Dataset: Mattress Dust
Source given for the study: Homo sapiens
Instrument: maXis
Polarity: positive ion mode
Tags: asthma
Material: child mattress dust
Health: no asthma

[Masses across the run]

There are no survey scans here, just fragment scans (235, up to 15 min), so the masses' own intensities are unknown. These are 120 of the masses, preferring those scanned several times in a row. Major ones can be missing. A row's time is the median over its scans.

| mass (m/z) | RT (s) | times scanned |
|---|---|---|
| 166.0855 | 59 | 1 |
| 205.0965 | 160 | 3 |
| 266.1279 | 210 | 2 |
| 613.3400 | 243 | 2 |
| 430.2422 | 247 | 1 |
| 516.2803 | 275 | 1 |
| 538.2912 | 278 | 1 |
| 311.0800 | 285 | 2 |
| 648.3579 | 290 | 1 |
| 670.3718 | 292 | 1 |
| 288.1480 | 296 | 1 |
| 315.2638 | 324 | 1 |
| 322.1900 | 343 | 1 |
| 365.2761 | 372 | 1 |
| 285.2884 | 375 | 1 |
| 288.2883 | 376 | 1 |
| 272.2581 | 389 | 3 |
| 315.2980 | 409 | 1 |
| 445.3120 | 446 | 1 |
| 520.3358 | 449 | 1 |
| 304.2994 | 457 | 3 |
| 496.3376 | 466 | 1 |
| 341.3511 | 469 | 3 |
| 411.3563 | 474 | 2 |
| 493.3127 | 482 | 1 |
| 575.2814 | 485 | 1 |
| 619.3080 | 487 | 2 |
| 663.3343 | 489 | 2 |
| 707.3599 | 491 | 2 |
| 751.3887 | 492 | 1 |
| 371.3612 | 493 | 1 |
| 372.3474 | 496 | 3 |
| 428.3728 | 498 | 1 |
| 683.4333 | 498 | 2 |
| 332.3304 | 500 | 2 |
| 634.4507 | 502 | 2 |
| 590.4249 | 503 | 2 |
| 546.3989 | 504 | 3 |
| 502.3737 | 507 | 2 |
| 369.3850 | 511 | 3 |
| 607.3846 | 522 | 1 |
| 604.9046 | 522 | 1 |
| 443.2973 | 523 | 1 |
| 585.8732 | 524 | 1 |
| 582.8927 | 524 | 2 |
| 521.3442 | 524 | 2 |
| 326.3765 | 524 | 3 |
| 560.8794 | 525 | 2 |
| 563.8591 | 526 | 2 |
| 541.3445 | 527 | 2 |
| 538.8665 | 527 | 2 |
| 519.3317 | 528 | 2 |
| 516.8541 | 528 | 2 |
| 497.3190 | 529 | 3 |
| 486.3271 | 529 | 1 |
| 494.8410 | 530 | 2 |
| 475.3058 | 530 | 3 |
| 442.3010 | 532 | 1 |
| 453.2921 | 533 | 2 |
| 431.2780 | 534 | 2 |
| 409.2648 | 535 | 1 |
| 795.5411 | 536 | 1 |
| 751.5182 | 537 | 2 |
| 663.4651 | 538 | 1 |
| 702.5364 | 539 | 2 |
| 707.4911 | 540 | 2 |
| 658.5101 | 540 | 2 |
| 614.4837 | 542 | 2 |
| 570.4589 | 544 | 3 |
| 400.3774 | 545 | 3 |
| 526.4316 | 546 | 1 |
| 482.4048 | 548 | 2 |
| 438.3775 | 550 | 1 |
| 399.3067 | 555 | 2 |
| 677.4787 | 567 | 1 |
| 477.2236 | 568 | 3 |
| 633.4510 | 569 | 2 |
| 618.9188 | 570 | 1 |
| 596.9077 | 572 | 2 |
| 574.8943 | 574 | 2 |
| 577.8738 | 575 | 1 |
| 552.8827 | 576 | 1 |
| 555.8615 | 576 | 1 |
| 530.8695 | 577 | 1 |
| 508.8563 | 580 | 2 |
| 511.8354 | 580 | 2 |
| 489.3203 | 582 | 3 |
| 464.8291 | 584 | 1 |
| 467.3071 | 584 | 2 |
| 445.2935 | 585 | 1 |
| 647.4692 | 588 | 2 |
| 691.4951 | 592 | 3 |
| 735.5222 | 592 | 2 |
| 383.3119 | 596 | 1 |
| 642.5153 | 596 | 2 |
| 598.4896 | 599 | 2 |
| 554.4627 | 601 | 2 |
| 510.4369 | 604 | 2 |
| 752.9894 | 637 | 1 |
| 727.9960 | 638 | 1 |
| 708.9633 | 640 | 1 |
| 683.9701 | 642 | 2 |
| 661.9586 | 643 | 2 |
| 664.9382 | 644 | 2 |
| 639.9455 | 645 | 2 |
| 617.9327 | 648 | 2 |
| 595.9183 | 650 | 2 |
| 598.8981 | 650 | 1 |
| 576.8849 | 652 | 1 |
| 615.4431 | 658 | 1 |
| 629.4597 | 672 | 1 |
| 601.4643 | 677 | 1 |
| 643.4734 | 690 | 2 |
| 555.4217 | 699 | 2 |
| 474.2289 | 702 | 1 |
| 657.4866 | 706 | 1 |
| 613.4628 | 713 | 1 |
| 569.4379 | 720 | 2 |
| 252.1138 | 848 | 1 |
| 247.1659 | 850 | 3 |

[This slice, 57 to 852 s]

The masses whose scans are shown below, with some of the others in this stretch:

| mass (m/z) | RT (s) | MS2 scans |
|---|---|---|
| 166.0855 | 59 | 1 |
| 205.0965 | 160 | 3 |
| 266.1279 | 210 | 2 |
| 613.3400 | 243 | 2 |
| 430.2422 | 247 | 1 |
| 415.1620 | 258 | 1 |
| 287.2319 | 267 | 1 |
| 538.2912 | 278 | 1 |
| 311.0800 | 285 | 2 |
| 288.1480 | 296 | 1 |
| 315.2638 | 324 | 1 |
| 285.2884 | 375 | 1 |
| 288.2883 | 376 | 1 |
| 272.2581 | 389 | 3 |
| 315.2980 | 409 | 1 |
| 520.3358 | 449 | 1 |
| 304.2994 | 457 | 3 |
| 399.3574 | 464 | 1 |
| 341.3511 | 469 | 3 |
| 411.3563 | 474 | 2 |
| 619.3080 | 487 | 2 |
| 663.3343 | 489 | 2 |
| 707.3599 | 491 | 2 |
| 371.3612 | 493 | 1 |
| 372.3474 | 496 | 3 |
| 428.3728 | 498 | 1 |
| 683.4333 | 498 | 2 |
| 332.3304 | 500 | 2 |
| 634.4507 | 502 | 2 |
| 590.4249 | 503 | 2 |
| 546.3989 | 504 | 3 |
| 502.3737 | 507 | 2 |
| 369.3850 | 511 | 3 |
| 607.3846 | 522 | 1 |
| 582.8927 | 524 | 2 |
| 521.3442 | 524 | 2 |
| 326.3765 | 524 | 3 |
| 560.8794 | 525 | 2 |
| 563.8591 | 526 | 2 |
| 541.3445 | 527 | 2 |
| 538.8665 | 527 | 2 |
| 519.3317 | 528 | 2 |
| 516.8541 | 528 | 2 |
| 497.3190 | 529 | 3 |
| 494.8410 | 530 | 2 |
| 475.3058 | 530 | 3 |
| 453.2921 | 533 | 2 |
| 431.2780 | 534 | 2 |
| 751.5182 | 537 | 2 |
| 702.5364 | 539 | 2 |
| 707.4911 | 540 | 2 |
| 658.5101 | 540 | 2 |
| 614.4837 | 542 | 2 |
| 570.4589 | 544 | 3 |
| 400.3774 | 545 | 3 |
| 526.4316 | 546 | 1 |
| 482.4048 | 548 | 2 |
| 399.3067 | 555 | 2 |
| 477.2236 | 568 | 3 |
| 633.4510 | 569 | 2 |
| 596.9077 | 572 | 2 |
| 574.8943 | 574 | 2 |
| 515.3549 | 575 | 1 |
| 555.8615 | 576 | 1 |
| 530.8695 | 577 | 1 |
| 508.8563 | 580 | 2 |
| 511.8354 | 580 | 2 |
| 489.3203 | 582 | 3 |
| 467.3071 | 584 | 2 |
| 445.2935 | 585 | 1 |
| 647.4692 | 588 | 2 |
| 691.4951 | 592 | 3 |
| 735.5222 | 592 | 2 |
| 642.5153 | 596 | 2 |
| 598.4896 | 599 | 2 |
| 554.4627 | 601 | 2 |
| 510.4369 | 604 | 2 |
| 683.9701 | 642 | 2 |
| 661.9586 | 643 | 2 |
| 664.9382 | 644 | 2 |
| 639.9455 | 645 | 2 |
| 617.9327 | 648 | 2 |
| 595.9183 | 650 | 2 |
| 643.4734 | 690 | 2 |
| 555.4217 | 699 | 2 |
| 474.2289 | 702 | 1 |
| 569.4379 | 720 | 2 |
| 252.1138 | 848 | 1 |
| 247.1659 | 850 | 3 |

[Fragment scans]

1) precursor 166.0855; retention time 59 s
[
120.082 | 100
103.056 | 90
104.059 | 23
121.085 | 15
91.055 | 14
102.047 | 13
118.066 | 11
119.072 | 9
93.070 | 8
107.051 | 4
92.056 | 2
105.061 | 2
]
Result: [M+H]+ of C9H11NO2; best candidate, uncertain: Phenylalanine, NC(Cc1ccccc1)C(=O)O. Estimated probability 0.67.
Candidates for C9H11NO2 [M+H]+, with the chance of each:
  Phenylalanine, NC(Cc1ccccc1)C(=O)O 67%
  not listed 33%
Peak assignments:
  120.082 C8H10N+ (loss of CH2O2)
  118.066 C8H8N+ (loss of CH4O2)
  93.070 C7H9+ (loss of C2H3NO2)
  91.055 C7H7+ (loss of C2H5NO2)

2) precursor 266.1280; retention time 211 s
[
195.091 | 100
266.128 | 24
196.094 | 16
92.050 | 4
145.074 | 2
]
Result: Likely formula C16H15N3O ([M+H]+, ion C16H16N3O+). Estimated probability 0.86.
Peak assignments:
  266.128 C16H16N3O+ (precursor)
  195.091 C13H11N2+ (loss of C3H5NO)

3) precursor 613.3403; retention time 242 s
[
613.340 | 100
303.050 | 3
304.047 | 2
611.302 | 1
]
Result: Ion formula C26H54NaO14+; adduct and structure open. Another ion of the same compound would help confirm this.

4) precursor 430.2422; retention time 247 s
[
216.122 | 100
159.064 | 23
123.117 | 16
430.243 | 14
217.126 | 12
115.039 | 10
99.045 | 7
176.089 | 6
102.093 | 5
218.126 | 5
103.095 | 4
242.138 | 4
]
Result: Likely COC(=O)CCC(=O)OCCN1C(C)(C)CC(OC(=O)CCC(=O)OC)CC1(C)C (C21H35NO8, [M+H]+). Estimated probability 0.78.
Candidates for C21H35NO8 [M+H]+, with the chance of each:
  COC(=O)CCC(=O)OCCN1C(C)(C)CC(OC(=O)CCC(=O)OC)CC1(C)C 78%
  not listed 22%
Peak assignments:
  430.243 C21H36NO8+ (precursor)
  216.122 C10H18NO4+
  159.064 C7H11O4+
  123.117 C9H15+
  115.039 C5H7O3+
  102.093 C5H12NO+
  99.045 C5H7O2+

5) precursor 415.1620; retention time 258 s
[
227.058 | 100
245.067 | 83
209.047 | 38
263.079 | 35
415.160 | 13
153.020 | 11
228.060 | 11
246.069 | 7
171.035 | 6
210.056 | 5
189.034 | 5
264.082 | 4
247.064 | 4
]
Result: Formula candidates: C20H23N4O6+ 0.20.

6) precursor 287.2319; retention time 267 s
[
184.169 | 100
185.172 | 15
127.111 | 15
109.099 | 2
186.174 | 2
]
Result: Likely carboxymethyl-dimethyl-[3-(octanoylamino)propyl]azanium, CCCCCCCC(=O)NCCC[N+](C)(C)CC(=O)[O-] (C15H30N2O3, [M+H]+). Estimated probability 0.82.
Candidates for C15H30N2O3 [M+H]+, with the chance of each:
  carboxymethyl-dimethyl-[3-(octanoylamino)propyl]azanium, CCCCCCCC(=O)NCCC[N+](C)(C)CC(=O)[O-] 82%
  not listed 18%
Peak assignments:
  184.169 C11H22NO+
  127.111 C8H15O+

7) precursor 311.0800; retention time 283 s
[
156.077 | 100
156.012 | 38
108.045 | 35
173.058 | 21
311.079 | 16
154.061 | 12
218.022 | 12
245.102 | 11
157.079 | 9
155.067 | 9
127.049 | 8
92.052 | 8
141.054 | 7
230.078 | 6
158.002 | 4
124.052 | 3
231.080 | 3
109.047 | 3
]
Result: Likely Sulfadimethoxine, COc1cc(NS(=O)(=O)c2ccc(N)cc2)nc(OC)n1 (C12H14N4O4S, [M+H]+). Estimated probability 0.78.
Candidates for C12H14N4O4S [M+H]+, with the chance of each:
  Sulfadimethoxine, COc1cc(NS(=O)(=O)c2ccc(N)cc2)nc(OC)n1 78%
  sulphamoprine, COc1cc(OC)nc(NS(=O)(=O)c2ccc(N)cc2)n1 9%
  Sulfadoxine, COc1ncnc(NS(=O)(=O)c2ccc(N)cc2)c1OC 5%
  not listed 8%
Peak assignments:
  311.079 C12H15N4O4S+ (precursor)
  245.102 C12H13N4O2+ (loss of H2O2S)
  218.022 C6H8N3O4S+ (loss of C6H7N)
  158.002 C4H4N3O2S+
  156.077 C6H10N3O2+
  156.012 C6H6NO2S+
  154.061 C6H8N3O2+
  141.054 C7H9O3+
  127.049 C5H7N2O2+
  108.045 C6H6NO+
  92.052 C3H10NS+

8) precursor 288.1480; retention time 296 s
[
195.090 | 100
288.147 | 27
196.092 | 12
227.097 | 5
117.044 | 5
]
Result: [M+H]+ of C19H17N3; best candidate, uncertain: Triphenylguanidine, c1ccc(N=C(Nc2ccccc2)Nc2ccccc2)cc1. Estimated probability 0.52.
Candidates for C19H17N3 [M+H]+, with the chance of each:
  Triphenylguanidine, c1ccc(N=C(Nc2ccccc2)Nc2ccccc2)cc1 52%
  C.I. Basic Red 9, N=C1C=CC(=C(c2ccc(N)cc2)c2ccc(N)cc2)C=C1 21%
  1,1,2-triphenylguanidine, NC(=Nc1ccccc1)N(c1ccccc1)c1ccccc1 4%
  not listed 23%
Peak assignments:
  288.147 C19H18N3+ (precursor)
  195.090 C13H11N2+ (loss of C6H7N)
  117.044 C7H5N2+

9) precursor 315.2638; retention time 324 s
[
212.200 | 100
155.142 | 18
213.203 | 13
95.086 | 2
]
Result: [M+H]+ of C17H34N2O3; best candidate, uncertain: 2-[3-(decanoylamino)propyl-dimethylazaniumyl]acetate, CCCCCCCCCC(=O)NCCC[N+](C)(C)CC(=O)[O-]. Estimated probability 0.54.
Candidates for C17H34N2O3 [M+H]+, with the chance of each:
  2-[3-(decanoylamino)propyl-dimethylazaniumyl]acetate, CCCCCCCCCC(=O)NCCC[N+](C)(C)CC(=O)[O-] 54%
  not listed 46%
Peak assignments:
  212.200 C13H26NO+
  155.142 C10H19O+

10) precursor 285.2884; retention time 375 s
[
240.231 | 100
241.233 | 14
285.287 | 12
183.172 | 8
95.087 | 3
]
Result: Likely N-[3-(Dimethylamino)propyl]dodecanamide, CCCCCCCCCCCC(=O)NCCCN(C)C or a close isomer (C17H36N2O, [M+H]+). Estimated probability 0.90.
Peak assignments:
  285.287 C17H37N2O+ (precursor)
  240.231 C15H30NO+ (loss of C2H7N)
  183.172 C12H23O+

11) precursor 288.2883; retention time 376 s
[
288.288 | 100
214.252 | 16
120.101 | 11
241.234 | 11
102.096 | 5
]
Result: Tentatively 2,3-dihydroxypropyl-dodecyl-dimethylazanium, CCCCCCCCCCCC[N+](C)(C)CC(O)CO or a related isomer (C17H38NO2, [M]+). Estimated probability 0.66.
Peak assignments:
  288.288 C17H38NO2+ (precursor)
  214.252 C14H32N+ (loss of C3H6O2)
  120.101 C5H14NO2+

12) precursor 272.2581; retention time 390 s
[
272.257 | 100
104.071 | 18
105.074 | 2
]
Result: Ion formula C16H34NO2+; adduct and structure open. Estimated probability 1.00.
Peak assignments:
  272.257 C16H34NO2+ (precursor)
  104.071 C4H10NO2+

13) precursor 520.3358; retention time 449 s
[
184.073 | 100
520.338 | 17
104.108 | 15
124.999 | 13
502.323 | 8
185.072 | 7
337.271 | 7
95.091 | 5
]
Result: Likely formula C26H50NO7P ([M+H]+, ion C26H51NO7P+). Estimated probability 0.98. Likely class: Glycerophospholipids.
Peak assignments:
  520.338 C26H51NO7P+ (precursor)
  337.271 C21H37O3+
  184.073 C5H15NO4P+
  124.999 C2H6O4P+
  104.108 C5H14NO+

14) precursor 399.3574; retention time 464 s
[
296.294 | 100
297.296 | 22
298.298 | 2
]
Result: Likely pendecamaine, CCCCCCCCCCCCCCCC(=O)NCCC[N+](C)(C)CC(=O)[O-] or a close isomer (C23H46N2O3, [M+H]+). Estimated probability 0.80. Likely class: Carboxylic acids and derivatives.
Peak assignments:
  296.294 C19H38NO+

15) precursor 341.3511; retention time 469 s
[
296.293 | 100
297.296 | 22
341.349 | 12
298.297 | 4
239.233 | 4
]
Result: Likely N-[3-(dimethylamino)propyl]hexadecanamide, CCCCCCCCCCCCCCCC(=O)NCCCN(C)C or a close isomer (C21H44N2O, [M+H]+). Estimated probability 0.71.
Peak assignments:
  341.349 C21H45N2O+ (precursor)
  296.293 C19H38NO+ (loss of C2H7N)

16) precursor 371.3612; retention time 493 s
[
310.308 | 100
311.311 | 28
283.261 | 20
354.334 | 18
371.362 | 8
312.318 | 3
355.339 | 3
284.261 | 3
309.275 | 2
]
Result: Likely formula C22H46N2O2 ([M+H]+, ion C22H47N2O2+). Estimated probability 0.99.
Peak assignments:
  371.362 C22H47N2O2+ (precursor)
  354.334 C22H44NO2+ (loss of NH3)
  310.308 C20H40NO+ (loss of C2H7NO)
  283.261 C18H35O2+ (loss of C4H12N2)

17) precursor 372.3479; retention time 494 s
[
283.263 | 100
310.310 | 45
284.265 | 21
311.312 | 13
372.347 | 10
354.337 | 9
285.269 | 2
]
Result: Likely formula C22H45NO3 ([M+H]+, ion C22H46NO3+). Estimated probability 0.82.
Candidates for C22H46NO3 [M]+, with the chance of each:
  2-hexadecanoyloxyethyl-(2-hydroxyethyl)-dimethylazanium, CCCCCCCCCCCCCCCC(=O)OCC[N+](C)(C)CCO 11%
  not listed 89%
Peak assignments:
  372.347 C22H46NO3+ (precursor)
  354.337 C22H44NO2+ (loss of H2O)
  310.310 C20H40NO+ (loss of C2H6O2)
  283.263 C18H35O2+ (loss of C4H11NO)

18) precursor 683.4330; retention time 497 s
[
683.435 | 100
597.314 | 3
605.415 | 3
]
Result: Ion formula probably C37H63O11+. This scan alone may not settle the call.

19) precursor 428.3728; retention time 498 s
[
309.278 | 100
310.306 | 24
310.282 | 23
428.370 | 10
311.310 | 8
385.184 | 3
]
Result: Ion formula C25H50NO4+; adduct and structure open. This scan alone may not settle the call. Estimated probability 0.94.
Peak assignments:
  428.370 C25H50NO4+ (precursor)
  309.278 C20H37O2+

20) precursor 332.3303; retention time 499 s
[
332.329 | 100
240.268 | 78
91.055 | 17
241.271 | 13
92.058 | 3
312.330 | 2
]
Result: Tentatively dodecyl-[(4-ethylphenyl)methyl]-dimethylazanium, CCCCCCCCCCCC[N+](C)(C)Cc1ccc(CC)cc1 or a related isomer (C23H42N, [M]+). This scan alone may not settle the call. Estimated probability 0.54.
Peak assignments:
  332.329 C23H42N+ (precursor)
  240.268 C16H34N+ (loss of C7H8)
  91.055 C7H7+

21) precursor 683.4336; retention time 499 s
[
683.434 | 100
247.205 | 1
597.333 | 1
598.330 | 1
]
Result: Likely Dereplicator Identification - 26-deoxylaidlomycin, CCC(=O)OC(C(C)C(=O)O)C(C)C1OC2(CCC(C)(C3CCC(C)(C4OC(C5OC(C)(O)C(C)CC5C)CC4C)O3)O2)CC(O)C1C (C37H62O11, [M+H]+). This scan alone may not settle the call. Estimated probability 0.74.
Candidates for C37H62O11 [M+H]+, with the chance of each:
  Dereplicator Identification - 26-deoxylaidlomycin, CCC(=O)OC(C(C)C(=O)O)C(C)C1OC2(CCC(C)(C3CCC(C)(C4OC(C5OC(C)(O)C(C)CC5C)CC4C)O3)O2)CC(O)C1C 74%
  not listed 26%
Peak assignments:
  683.434 C37H63O11+ (precursor)
  597.333 C31H49O11+ (loss of C6H14)
  247.205 C17H27O+

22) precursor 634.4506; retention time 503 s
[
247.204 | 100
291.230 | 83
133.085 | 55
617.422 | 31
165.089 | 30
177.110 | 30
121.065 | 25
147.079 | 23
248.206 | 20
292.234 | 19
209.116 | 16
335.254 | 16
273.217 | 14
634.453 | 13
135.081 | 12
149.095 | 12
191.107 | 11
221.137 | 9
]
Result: [M+NH4]+ of C33H60O10; best candidate, uncertain: Nonoxynol-9, CCCCCCCCCc1ccc(OCCOCCOCCOCCOCCOCCOCCOCCOCCO)cc1. Estimated probability 0.50. Likely class: Phenol ethers. This scan alone may not settle the call.
Candidates for C33H60O10 [M+NH4]+, with the chance of each:
  Nonoxynol-9, CCCCCCCCCc1ccc(OCCOCCOCCOCCOCCOCCOCCOCCOCCO)cc1 50%
  CCC(C)CCC(CC)c1ccc(OCCOCCOCCOCCOCCOCCOCCOCCOCCO)cc1 7%
  CCC(C)CC(C)(CC)c1ccc(OCCOCCOCCOCCOCCOCCOCCOCCOCCO)cc1 6%
  CCCCCCC(C)(C)c1ccc(OCCOCCOCCOCCOCCOCCOCCOCCOCCO)cc1 4%
  not listed 33%
Peak assignments:
  634.453 C33H64NO10+ (precursor)
  617.422 C33H61O10+ (loss of NH3)
  335.254 C21H35O3+
  291.230 C19H31O2+
  247.204 C17H27O+
  221.137 C10H21O5+
  209.116 C12H17O3+
  191.107 C12H15O2+
  165.089 C10H13O2+
  149.095 C10H13O+
  147.079 C10H11O+
  135.081 C9H11O+
  121.065 C8H9O+

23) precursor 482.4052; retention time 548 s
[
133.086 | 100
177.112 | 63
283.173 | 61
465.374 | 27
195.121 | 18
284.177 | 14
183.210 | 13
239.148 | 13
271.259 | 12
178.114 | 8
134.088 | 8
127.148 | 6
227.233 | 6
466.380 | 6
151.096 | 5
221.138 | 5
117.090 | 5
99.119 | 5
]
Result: Likely formula C25H52O7 ([M+NH4]+, ion C25H56NO7+). Estimated probability 0.86.
Candidates for C25H52O7 [M+NH4]+, with the chance of each:
  CCCCCCCCCCCCCOCCOCCOCCOCCOCCOCCO 24%
  CCCCCCCCCCCC(C)OCCOCCOCCOCCOCCOCCO (in silico) 8%
  not listed 68%
Peak assignments:
  465.374 C25H53O7+ (loss of NH3)
  283.173 C12H27O7+
  239.148 C10H23O6+
  195.121 C8H19O5+
  183.210 C13H27+
  151.096 C6H15O4+
  127.148 C9H19+
  117.090 C6H13O2+

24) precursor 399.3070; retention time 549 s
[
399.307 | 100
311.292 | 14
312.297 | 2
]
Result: Tentatively 2-[2-[2-(2-tridecan-7-yloxyethoxy)ethoxy]ethoxy]ethanol, CCCCCCC(CCCCCC)OCCOCCOCCOCCO or a related isomer (C21H44O5, [M+Na]+). Estimated probability 0.52. Likely class: Organooxygen compounds. Another ion of the same compound would help confirm this.
Peak assignments:
  399.307 C21H44NaO5+ (precursor)
  311.292 C20H39O2+

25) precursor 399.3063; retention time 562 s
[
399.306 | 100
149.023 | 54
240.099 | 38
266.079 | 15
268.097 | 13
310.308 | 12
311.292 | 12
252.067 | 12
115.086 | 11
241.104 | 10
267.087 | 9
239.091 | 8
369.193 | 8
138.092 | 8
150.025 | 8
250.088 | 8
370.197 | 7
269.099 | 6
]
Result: Ion formula C21H44NaO5+; adduct and structure open. Another ion of the same compound would help confirm this.

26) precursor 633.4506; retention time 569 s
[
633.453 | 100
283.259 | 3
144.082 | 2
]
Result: Ion formula probably C32H66NaO10+. Another ion of the same compound would help confirm this.

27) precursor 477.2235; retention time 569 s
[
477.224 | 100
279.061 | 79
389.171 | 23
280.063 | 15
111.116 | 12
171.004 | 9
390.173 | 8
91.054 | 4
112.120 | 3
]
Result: Tentatively CC(C)C(=O)OCC(C)(C)C(OC(=O)c1ccccc1C(=O)OCc1ccccc1)C(C)C or a related isomer (C27H34O6, [M+Na]+). Estimated probability 0.56.
Peak assignments:
  477.224 C27H34NaO6+ (precursor)
  279.061 C15H12NaO4+
  111.116 C8H15+
  91.054 C7H7+

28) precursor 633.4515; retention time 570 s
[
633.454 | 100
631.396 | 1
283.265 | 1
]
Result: Ion formula probably C32H66NaO10+. Another ion of the same compound would help confirm this.

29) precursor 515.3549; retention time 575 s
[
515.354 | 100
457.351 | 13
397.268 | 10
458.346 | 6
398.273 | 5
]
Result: Ion formula C26H52NaO8+; adduct and structure open. This scan alone may not settle the call. Estimated probability 0.92.

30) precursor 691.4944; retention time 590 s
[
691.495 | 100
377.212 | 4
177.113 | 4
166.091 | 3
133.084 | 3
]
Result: Ion formula probably C35H72NaO11+. This scan alone may not settle the call.

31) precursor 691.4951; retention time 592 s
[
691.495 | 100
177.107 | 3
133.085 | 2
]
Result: Ion formula probably C35H72NaO11+. Another ion of the same compound would help confirm this.

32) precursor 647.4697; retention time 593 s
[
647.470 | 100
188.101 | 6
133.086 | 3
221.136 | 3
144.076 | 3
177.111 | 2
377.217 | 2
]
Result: Likely formula C33H68O10 ([M+Na]+, ion C33H68NaO10+). Estimated probability 0.74.
Candidates for C33H68O10 [M+Na]+, with the chance of each:
  CCCCCCCCCCCCCCCOCCOCCOCCOCCOCCOCCOCCOCCOCCO 39%
  CCCCCCCCCCCCCOCCOCCOCCOCCOCCOCCOCCOCCOCCOCC 12%
  CCCCCCCCCCCCOCC(C)OCC(C)OCC(C)OCCOCCOCCOCCOCCOCCO 5%
  not listed 44%
Peak assignments:
  647.470 C33H68NaO10+ (precursor)
  377.217 C16H34NaO8+
  221.136 C10H21O5+

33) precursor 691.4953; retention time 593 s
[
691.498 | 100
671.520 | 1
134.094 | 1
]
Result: Ion formula probably C35H72NaO11+. This scan alone may not settle the call.

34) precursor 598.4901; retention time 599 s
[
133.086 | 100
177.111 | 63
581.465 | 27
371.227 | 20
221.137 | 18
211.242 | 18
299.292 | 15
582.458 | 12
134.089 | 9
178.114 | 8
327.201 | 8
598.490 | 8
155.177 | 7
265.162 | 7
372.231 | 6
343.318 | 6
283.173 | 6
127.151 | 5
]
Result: Tentatively CCCCCCCCCCCCCCCOCCOCCOCCOCCOCCOCCOCCOCCO or a related isomer (C31H64O9, [M+NH4]+). Estimated probability 0.51. Likely class: Organooxygen compounds.
Candidates for C31H64O9 [M+NH4]+, with the chance of each:
  CCCCCCCCCCCCCCCOCCOCCOCCOCCOCCOCCOCCOCCO 41%
  not listed 59%
Peak assignments:
  598.490 C31H68NO9+ (precursor)
  582.458 C30H64NO9+ (loss of CH4)
  581.465 C31H65O9+ (loss of NH3)
  371.227 C16H35O9+
  327.201 C14H31O8+
  299.292 C19H39O2+
  283.173 C12H27O7+
  265.162 C12H25O6+
  211.242 C15H31+

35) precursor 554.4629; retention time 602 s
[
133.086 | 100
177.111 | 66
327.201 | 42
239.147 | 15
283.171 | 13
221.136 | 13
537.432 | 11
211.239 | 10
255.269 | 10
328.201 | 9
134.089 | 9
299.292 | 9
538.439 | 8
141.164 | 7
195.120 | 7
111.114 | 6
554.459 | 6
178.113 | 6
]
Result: Tentatively CCCCCCCCCCCCCCCOCCOCCOCCOCCOCCOCCOCCO or a related isomer (C29H60O8, [M+NH4]+). Estimated probability 0.55.
Peak assignments:
  554.459 C29H64NO8+ (precursor)
  537.432 C29H61O8+ (loss of NH3)
  327.201 C14H31O8+
  299.292 C19H39O2+
  255.269 C17H35O+
  239.147 C10H23O6+
  195.120 C8H19O5+
  141.164 C10H21+

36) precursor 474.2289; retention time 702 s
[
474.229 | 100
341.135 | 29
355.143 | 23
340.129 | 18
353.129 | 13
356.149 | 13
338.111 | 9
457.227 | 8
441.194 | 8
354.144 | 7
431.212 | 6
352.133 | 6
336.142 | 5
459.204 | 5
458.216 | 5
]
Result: Formula candidates: C20H37NNaO10+ 0.13.

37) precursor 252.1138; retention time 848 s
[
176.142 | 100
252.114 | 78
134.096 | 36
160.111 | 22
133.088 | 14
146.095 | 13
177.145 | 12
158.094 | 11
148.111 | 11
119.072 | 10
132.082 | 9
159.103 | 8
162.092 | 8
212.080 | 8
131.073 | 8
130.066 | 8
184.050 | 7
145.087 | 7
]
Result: Formula candidates: C14H19ClNO+ 0.27.

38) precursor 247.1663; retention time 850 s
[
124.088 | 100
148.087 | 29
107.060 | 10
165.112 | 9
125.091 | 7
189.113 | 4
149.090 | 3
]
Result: Ion formula probably C12H19N6+. Estimated probability 0.74.
Peak assignments:
  165.112 C8H13N4+ (loss of C4H6N2)
  148.087 C8H10N3+ (loss of C4H9N3)
  124.088 C6H10N3+
  107.060 C6H7N2+

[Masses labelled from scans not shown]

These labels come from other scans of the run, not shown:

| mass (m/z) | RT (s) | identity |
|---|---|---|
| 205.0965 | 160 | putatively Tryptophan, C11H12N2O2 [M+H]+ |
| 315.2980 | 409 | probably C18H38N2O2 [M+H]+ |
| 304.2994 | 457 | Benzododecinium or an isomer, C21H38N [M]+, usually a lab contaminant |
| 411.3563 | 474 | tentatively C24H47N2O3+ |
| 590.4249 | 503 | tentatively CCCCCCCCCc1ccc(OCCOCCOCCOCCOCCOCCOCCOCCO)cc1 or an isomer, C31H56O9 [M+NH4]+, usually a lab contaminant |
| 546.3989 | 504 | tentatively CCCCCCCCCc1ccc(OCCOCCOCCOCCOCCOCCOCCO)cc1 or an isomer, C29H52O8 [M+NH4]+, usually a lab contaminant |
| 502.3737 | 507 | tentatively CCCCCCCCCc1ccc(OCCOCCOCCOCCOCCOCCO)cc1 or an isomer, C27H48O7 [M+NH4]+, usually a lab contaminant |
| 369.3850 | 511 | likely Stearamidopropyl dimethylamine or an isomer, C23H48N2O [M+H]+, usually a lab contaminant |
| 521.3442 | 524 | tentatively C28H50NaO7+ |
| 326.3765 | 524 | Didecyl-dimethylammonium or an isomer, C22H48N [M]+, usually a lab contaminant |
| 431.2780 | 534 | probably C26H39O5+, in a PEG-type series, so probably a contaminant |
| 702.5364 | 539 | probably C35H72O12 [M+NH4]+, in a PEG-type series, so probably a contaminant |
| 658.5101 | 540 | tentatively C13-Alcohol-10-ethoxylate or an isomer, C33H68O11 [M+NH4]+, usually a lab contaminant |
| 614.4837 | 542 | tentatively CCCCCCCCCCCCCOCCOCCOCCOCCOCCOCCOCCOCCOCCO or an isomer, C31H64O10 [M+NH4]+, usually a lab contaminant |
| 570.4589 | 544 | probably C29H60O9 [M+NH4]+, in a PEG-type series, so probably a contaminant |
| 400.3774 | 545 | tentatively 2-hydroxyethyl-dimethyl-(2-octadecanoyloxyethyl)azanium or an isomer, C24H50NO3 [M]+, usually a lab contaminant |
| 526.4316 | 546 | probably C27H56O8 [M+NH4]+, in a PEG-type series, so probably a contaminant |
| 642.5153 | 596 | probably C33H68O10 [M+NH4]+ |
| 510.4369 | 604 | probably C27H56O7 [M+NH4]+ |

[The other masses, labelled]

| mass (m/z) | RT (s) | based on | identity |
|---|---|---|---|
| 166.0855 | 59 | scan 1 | tentatively Phenylalanine, C9H11NO2 [M+H]+ |
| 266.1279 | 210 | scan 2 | probably C16H15N3O [M+H]+ |
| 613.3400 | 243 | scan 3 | probably C26H54NaO14+ |
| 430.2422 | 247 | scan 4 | likely COC(=O)CCC(=O)OCCN1C(C)(C)CC(OC(=O)CCC(=O)OC)CC1(C)C, C21H35NO8 [M+H]+, usually a lab contaminant |
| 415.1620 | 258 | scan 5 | unassigned |
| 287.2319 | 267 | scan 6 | likely carboxymethyl-dimethyl-[3-(octanoylamino)propyl]azanium, C15H30N2O3 [M+H]+, usually a lab contaminant |
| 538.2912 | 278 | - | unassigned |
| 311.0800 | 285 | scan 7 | likely Sulfadimethoxine, C12H14N4O4S [M+H]+, often an added standard |
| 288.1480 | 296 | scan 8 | tentatively Triphenylguanidine, C19H17N3 [M+H]+, usually a lab contaminant |
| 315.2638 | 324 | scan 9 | tentatively 2-[3-(decanoylamino)propyl-dimethylazaniumyl]acetate, C17H34N2O3 [M+H]+, usually a lab contaminant |
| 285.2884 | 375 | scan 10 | likely N-[3-(Dimethylamino)propyl]dodecanamide or an isomer, C17H36N2O [M+H]+, usually a lab contaminant |
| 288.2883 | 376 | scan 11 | tentatively 2,3-dihydroxypropyl-dodecyl-dimethylazanium or an isomer, C17H38NO2 [M]+, usually a lab contaminant |
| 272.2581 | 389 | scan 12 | C16H34NO2+ |
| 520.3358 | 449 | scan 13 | probably C26H50NO7P [M+H]+ |
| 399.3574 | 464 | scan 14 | likely pendecamaine or an isomer, C23H46N2O3 [M+H]+, usually a lab contaminant |
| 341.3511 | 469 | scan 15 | likely N-[3-(dimethylamino)propyl]hexadecanamide or an isomer, C21H44N2O [M+H]+, usually a lab contaminant |
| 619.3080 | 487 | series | likely a PEG-type polymer or detergent, in a series with steps of C2H4O |
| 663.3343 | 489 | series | likely a PEG-type polymer or detergent, in a series with steps of C2H4O |
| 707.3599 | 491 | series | likely a PEG-type polymer or detergent, in a series with steps of C2H4O |
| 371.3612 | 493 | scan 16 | probably C22H46N2O2 [M+H]+ |
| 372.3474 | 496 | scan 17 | probably C22H45NO3 [M+H]+ |
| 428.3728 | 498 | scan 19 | probably C25H50NO4+ |
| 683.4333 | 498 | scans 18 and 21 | likely Dereplicator Identification - 26-deoxylaidlomycin, C37H62O11 [M+H]+ |
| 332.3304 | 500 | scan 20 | tentatively dodecyl-[(4-ethylphenyl)methyl]-dimethylazanium or an isomer, C23H42N [M]+, usually a lab contaminant |
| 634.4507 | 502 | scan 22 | tentatively Nonoxynol-9, C33H60O10 [M+NH4]+, usually a lab contaminant |
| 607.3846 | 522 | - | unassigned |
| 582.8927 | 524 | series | likely a PEG-type polymer or detergent, in a series with steps of C2H4O |
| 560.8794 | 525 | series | likely a PEG-type polymer or detergent, in a series with steps of C2H4O |
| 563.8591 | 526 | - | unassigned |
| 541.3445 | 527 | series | likely a PEG-type polymer or detergent, in a series with steps of C2H4O |
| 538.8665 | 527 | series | likely a PEG-type polymer or detergent, in a series with steps of C2H4O |
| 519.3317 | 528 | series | likely a PEG-type polymer or detergent, in a series with steps of C2H4O |
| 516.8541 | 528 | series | likely a PEG-type polymer or detergent, in a series with steps of C2H4O |
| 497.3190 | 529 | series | likely a PEG-type polymer or detergent, in a series with steps of C2H4O |
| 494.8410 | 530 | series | likely a PEG-type polymer or detergent, in a series with steps of C2H4O |
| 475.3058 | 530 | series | likely a PEG-type polymer or detergent, in a series with steps of C2H4O |
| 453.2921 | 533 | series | likely a PEG-type polymer or detergent, in a series with steps of C2H4O |
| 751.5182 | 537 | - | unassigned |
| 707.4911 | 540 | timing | probably [M+Na]+ of the molecule that gives 702.5364 (C35H72O12), in a PEG-type series, so probably a contaminant |
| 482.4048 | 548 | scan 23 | probably C25H52O7 [M+NH4]+, in a PEG-type series, so probably a contaminant |
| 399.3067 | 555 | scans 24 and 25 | tentatively 2-[2-[2-(2-tridecan-7-yloxyethoxy)ethoxy]ethoxy]ethanol or an isomer, C21H44O5 [M+Na]+, usually a lab contaminant |
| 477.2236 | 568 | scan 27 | tentatively CC(C)C(=O)OCC(C)(C)C(OC(=O)c1ccccc1C(=O)OCc1ccccc1)C(C)C or an isomer, C27H34O6 [M+Na]+, usually a lab contaminant |
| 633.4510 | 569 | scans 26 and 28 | tentatively C32H66NaO10+ |
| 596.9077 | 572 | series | likely a PEG-type polymer or detergent, in a series with steps of C2H4O |
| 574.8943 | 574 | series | likely a PEG-type polymer or detergent, in a series with steps of C2H4O |
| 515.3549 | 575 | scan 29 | probably C26H52NaO8+ |
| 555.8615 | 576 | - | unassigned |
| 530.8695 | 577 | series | likely a PEG-type polymer or detergent, in a series with steps of C2H4O |
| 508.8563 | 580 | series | likely a PEG-type polymer or detergent, in a series with steps of C2H4O |
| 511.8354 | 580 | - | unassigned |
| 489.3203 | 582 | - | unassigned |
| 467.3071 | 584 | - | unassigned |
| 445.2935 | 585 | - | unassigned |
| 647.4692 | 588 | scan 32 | probably C33H68O10 [M+Na]+ |
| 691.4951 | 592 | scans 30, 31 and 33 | tentatively C35H72NaO11+ |
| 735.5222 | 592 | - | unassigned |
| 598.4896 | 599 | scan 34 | tentatively CCCCCCCCCCCCCCCOCCOCCOCCOCCOCCOCCOCCOCCO or an isomer, C31H64O9 [M+NH4]+, usually a lab contaminant |
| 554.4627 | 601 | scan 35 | tentatively CCCCCCCCCCCCCCCOCCOCCOCCOCCOCCOCCOCCO or an isomer, C29H60O8 [M+NH4]+, usually a lab contaminant |
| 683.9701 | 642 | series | likely a PEG-type polymer or detergent, in a series with steps of C2H4O |
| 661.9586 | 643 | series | likely a PEG-type polymer or detergent, in a series with steps of C2H4O |
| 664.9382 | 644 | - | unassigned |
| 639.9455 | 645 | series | likely a PEG-type polymer or detergent, in a series with steps of C2H4O |
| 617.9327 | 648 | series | likely a PEG-type polymer or detergent, in a series with steps of C2H4O |
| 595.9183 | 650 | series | likely a PEG-type polymer or detergent, in a series with steps of C2H4O |
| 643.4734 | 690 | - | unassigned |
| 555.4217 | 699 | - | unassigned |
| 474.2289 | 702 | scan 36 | unassigned |
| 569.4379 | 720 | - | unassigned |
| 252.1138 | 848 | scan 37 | unassigned |
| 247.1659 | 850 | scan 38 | tentatively C12H19N6+ |

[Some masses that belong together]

- At 539 s, 2 masses probably come from one molecule, C35H72O12, in a PEG-type series, so probably a contaminant: 702.5364 [M+NH4]+ and 707.4911 [M+Na]+.